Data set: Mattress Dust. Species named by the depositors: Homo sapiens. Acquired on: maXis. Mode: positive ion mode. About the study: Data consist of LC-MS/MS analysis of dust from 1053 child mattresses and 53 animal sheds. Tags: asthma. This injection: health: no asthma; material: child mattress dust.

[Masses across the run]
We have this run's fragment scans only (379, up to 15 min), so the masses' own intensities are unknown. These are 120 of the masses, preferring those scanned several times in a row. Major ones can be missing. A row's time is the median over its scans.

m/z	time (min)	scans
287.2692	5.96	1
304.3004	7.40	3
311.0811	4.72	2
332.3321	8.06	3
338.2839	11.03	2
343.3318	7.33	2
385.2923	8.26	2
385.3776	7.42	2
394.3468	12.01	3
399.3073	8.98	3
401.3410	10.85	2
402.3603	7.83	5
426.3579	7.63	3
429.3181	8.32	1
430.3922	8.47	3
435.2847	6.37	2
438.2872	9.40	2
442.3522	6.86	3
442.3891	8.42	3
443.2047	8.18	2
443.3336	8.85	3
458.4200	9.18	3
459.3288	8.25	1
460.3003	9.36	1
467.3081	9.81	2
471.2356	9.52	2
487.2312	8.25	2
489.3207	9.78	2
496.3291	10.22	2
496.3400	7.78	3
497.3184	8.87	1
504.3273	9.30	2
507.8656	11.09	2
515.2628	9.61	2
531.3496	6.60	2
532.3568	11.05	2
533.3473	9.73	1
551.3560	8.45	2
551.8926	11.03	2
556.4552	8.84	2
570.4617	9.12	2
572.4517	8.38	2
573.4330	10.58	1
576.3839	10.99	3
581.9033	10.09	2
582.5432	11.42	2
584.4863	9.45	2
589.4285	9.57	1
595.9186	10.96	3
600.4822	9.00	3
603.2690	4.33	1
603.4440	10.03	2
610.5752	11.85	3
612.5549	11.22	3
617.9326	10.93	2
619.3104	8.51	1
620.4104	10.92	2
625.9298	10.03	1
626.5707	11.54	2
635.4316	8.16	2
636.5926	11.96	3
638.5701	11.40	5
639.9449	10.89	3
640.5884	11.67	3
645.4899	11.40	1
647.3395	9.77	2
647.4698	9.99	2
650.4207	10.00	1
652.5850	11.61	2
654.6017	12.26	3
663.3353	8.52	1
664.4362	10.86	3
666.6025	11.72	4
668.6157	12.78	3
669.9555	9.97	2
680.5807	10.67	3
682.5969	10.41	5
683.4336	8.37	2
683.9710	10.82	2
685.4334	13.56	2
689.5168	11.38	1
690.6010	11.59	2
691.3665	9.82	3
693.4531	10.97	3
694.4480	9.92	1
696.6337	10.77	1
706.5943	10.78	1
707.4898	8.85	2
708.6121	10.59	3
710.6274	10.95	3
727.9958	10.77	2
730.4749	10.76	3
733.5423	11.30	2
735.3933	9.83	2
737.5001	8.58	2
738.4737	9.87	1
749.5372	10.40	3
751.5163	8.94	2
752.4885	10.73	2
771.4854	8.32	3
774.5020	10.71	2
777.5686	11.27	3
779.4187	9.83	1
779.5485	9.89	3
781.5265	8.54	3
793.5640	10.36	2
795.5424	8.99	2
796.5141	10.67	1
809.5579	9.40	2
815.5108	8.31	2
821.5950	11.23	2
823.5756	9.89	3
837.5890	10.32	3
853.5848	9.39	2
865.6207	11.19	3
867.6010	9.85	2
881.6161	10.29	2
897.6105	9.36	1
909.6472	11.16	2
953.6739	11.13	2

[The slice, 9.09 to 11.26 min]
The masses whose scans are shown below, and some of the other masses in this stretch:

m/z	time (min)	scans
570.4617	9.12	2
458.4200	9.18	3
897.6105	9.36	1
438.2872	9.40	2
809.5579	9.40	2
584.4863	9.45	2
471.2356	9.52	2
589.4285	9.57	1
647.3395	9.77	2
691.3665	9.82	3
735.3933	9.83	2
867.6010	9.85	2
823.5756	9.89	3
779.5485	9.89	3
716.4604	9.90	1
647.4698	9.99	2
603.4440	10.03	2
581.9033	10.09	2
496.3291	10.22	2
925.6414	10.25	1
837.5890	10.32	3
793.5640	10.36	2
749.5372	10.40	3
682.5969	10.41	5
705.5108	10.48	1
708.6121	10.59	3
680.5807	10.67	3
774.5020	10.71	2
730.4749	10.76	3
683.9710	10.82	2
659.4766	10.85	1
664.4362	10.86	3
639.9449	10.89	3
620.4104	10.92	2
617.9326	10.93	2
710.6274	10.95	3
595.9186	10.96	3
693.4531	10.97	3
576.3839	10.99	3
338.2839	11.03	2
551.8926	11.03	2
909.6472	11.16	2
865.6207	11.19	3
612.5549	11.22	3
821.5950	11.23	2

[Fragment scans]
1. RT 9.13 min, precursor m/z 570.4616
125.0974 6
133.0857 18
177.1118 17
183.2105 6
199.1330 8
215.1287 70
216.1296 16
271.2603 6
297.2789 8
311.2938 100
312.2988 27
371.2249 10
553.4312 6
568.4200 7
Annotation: C29H64NO9+; most likely C29H60O9 as [M+NH4]+. No structure assigned. Confidence 0.91. Likely class: Organooxygen compounds. This scan alone may not settle the call.
Chance of each structure for C29H60O9 [M+NH4]+:
- CCCCCCCCCCCCCOCCOCCOCCOCCOCCOCCOCCOCCO 0.25
- CC(C)CCCCCCCCCCOCCOCCOCCOCCOCCOCCOCCOCCO 0.09
- none of these 0.66
Peak assignments:
- 553.4312: C29H61O9+ (NH3 lost)
- 371.2249: C16H35O9+
- 311.2938: C20H39O2+
- 297.2789: C19H37O2+
- 271.2603: C17H35O2+
- 215.1287: C11H19O4+
- 199.1330: C11H19O3+
- 183.2105: C13H27+
- 177.1118: C8H17O4+
- 133.0857: C6H13O3+
- 125.0974: C8H13O+

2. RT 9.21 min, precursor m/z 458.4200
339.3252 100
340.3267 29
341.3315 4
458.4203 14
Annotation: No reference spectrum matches. Formula candidates: C27H56NO4+, score 0.40.

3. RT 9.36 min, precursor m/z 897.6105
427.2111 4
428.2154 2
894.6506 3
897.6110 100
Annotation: C44H90NaO16+; most likely C44H90O16 as [M+Na]+. No structure assigned. Another ion of the same compound would help confirm this. Confidence 0.77.

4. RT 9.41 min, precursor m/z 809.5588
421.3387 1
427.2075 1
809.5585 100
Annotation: The ion is C40H82NaO14+. Another ion of the same compound would help confirm this.

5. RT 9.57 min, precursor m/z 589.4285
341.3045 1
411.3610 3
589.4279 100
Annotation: Ion formula probably C32H61O9+. This scan alone may not settle the call. Confidence 0.80.
Chance of each structure for C32H60O9 [M+H]+:
- C=C(C)C(=O)OCCOCCOCCOCCOCCOCCOC(=O)CCCCCCCCCCCCCCC 0.16
- none of these 0.84
Peak assignments:
- 589.4279: precursor
- 411.3610: C29H47O+
- 341.3045: C21H41O3+

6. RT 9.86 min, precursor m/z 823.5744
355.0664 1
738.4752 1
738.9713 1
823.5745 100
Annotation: Ion formula probably C41H84NaO14+. Another ion of the same compound would help confirm this.

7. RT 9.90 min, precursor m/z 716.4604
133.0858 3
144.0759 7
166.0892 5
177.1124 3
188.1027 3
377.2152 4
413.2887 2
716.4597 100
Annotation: Ion formula probably C34H70NO12S+. This scan alone may not settle the call. Confidence 0.78.
Peak assignments:
- 716.4597: precursor
- 177.1124: C8H17O4+
- 166.0892: C6H16NO2S+
- 133.0858: C6H13O3+

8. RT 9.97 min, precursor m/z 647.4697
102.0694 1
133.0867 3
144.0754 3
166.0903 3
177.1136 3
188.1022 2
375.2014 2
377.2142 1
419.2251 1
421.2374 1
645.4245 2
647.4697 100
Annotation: C33H68NaO10+; most likely C33H68O10 as [M+Na]+. No structure assigned. Confidence 0.73.
Chance of each structure for C33H68O10 [M+Na]+:
- CCCCCCCCCCCCCCCOCCOCCOCCOCCOCCOCCOCCOCCOCCO 0.39
- CCCCCCCCCCCCCOCCOCCOCCOCCOCCOCCOCCOCCOCCOCC 0.12
- CCCCCCCCCCCCOCC(C)OCC(C)OCC(C)OCCOCCOCCOCCOCCOCCO 0.05
- none of these 0.44
Peak assignments:
- 647.4697: precursor
- 421.2374: C18H38NaO9+
- 419.2251: C18H36NaO9+
- 377.2142: C16H34NaO8+
- 375.2014: C16H32NaO8+
- 177.1136: C8H17O4+
- 133.0867: C6H13O3+

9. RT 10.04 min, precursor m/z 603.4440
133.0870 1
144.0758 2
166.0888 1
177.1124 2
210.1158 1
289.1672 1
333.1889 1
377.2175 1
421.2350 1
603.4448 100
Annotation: C31H64NaO9+; most likely C31H64O9 as [M+Na]+. No structure assigned. Confidence 0.77.
Chance of each structure for C31H64O9 [M+Na]+:
- CCCCCCCCCCCCCCCOCCOCCOCCOCCOCCOCCOCCOCCO 0.28
- CCCCCCCCCCCCCOCCOCCOCCOCCOCCOCCOCCOCCOCC 0.16
- CCCCCCCCCCCCOCC(C)OCC(C)OCC(C)OCCOCCOCCOCCOCCO 0.04
- none of these 0.52
Peak assignments:
- 603.4448: precursor
- 377.2175: C16H34NaO8+
- 333.1889: C14H30NaO7+
- 289.1672: C14H25O6+

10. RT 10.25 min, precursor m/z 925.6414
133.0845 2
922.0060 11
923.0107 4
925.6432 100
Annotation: Ion formula probably C46H94NaO16+. Another ion of the same compound would help confirm this.

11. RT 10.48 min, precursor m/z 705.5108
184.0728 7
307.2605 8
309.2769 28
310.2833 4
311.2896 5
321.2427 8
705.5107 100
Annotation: C36H74NaO11+; most likely C36H74O11 as [M+Na]+. No structure assigned. Another ion of the same compound would help confirm this. Confidence 0.77.

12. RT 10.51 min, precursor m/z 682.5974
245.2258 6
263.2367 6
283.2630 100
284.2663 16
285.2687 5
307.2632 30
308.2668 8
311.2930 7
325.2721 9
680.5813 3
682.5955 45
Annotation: Ion formula probably C41H80NO6+. Confidence 0.58.
Peak assignments:
- 682.5955: precursor
- 325.2721: C20H37O3+
- 311.2930: C20H39O2+
- 307.2632: C20H35O2+
- 283.2630: C18H35O2+
- 263.2367: C18H31O+
- 245.2258: C18H29+

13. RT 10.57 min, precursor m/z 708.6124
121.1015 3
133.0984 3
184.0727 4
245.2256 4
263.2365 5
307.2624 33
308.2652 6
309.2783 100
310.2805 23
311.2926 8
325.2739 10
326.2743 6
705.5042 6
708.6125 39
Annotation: Ion formula probably C43H82NO6+. Confidence 0.56.
Peak assignments:
- 708.6125: precursor
- 325.2739: C20H37O3+
- 311.2926: C20H39O2+
- 309.2783: C20H37O2+
- 307.2624: C20H35O2+
- 263.2365: C18H31O+

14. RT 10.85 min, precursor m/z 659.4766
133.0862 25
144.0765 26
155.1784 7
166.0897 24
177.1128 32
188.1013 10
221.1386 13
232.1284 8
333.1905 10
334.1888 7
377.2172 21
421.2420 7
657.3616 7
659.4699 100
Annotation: Tentatively CCCCCCCCCCCCCCCCCC(=O)OCCOCCOCCOCCOCCOCCOCCOCCO or a related isomer (C34H68O10, [M+Na]+). This scan alone may not settle the call. Confidence 0.56.
Peak assignments:
- 659.4699: precursor
- 155.1784: C11H23+

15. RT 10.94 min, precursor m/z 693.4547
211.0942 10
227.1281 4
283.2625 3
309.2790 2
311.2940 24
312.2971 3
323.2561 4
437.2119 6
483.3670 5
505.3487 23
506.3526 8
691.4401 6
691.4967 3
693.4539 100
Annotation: Ion formula probably C37H66NaO10+.
Peak assignments:
- 693.4539: precursor
- 437.2119: C21H34NaO8+
- 311.2940: C20H39O2+
- 283.2625: C18H35O2+
- 227.1281: C12H19O4+

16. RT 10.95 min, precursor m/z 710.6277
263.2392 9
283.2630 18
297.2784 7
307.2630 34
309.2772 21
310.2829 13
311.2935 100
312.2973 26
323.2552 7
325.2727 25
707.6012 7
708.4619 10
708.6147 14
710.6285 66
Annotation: Ion formula probably C43H84NO6+. Confidence 0.51.
Peak assignments:
- 710.6285: precursor
- 325.2727: C20H37O3+
- 323.2552: C20H35O3+
- 311.2935: C20H39O2+
- 309.2772: C20H37O2+
- 307.2630: C20H35O2+
- 297.2784: C19H37O2+
- 283.2630: C18H35O2+
- 263.2392: C18H31O+

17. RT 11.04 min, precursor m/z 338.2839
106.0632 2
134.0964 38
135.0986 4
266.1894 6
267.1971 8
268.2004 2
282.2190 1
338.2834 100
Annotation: Likely CC(C)(C)CC(C)(C)c1ccc(Nc2ccc(C(C)(C)C)cc2)cc1 (C24H35N, [M+H]+). Confidence 0.75. Likely class: Benzene and substituted derivatives.
Chance of each structure for C24H35N [M+H]+:
- CC(C)(C)CC(C)(C)c1ccc(Nc2ccc(C(C)(C)C)cc2)cc1 0.75
- none of these 0.25
Peak assignments:
- 338.2834: precursor
- 266.1894: C19H24N+ (*C(C)(C)c1ccc(Nc2ccc(C(C)(C)C)cc2)cc1)
- 134.0964: C9H12N+
- 106.0632: C7H8N+

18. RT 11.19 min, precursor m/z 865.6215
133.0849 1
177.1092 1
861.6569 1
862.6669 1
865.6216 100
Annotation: Ion formula probably C44H90NaO14+.

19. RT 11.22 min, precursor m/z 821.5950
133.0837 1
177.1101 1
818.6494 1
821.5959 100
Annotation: Ion formula probably C42H86NaO13+. This scan alone may not settle the call.

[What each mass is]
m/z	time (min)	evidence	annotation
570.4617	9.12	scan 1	probably C29H60O9 [M+NH4]+
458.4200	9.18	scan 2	no label
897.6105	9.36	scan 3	probably C44H90O16 [M+Na]+
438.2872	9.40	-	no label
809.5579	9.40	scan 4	probably C40H82NaO14+
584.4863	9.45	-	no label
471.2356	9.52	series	likely an ethoxylated polymer, one of a series with steps of C2H4O
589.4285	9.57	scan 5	tentatively C32H61O9+
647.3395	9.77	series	likely an ethoxylated polymer, one of a series with steps of C2H4O
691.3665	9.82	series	likely an ethoxylated polymer, one of a series with steps of C2H4O
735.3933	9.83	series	likely an ethoxylated polymer, one of a series with steps of C2H4O
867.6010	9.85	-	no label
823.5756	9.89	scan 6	tentatively C41H84NaO14+
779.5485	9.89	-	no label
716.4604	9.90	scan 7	tentatively C34H70NO12S+
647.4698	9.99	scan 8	probably C33H68O10 [M+Na]+
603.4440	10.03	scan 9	probably C31H64O9 [M+Na]+
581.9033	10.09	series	likely an ethoxylated polymer, one of a series with steps of C2H4O
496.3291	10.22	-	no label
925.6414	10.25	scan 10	tentatively C46H94NaO16+
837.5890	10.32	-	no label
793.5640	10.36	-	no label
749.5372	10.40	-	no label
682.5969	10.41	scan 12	tentatively C41H80NO6+
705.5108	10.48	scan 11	probably C36H74O11 [M+Na]+
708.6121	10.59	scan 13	tentatively C43H82NO6+
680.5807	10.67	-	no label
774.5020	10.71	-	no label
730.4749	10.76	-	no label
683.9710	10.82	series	likely an ethoxylated polymer, one of a series with steps of C2H4O
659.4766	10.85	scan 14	tentatively CCCCCCCCCCCCCCCCCC(=O)OCCOCCOCCOCCOCCOCCOCCOCCO or an isomer, C34H68O10 [M+Na]+, usually a lab contaminant
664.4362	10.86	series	likely an ethoxylated polymer, one of a series with steps of C2H4O
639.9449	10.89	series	likely an ethoxylated polymer, one of a series with steps of C2H4O
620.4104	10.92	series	likely an ethoxylated polymer, one of a series with steps of C2H4O
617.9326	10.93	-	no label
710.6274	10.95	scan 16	tentatively C43H84NO6+
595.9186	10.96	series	likely an ethoxylated polymer, one of a series with steps of C2H4O
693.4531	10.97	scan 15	tentatively C37H66NaO10+
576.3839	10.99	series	likely an ethoxylated polymer, one of a series with steps of C2H4O
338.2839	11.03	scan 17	likely CC(C)(C)CC(C)(C)c1ccc(Nc2ccc(C(C)(C)C)cc2)cc1, C24H35N [M+H]+, usually a lab contaminant
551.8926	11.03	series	likely an ethoxylated polymer, one of a series with steps of C2H4O
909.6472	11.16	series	likely an ethoxylated polymer, one of a series with steps of C2H4O
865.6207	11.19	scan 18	tentatively C44H90NaO14+, in a PEG-type series, so probably a contaminant
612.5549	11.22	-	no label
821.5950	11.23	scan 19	tentatively C42H86NaO13+, in a PEG-type series, so probably a contaminant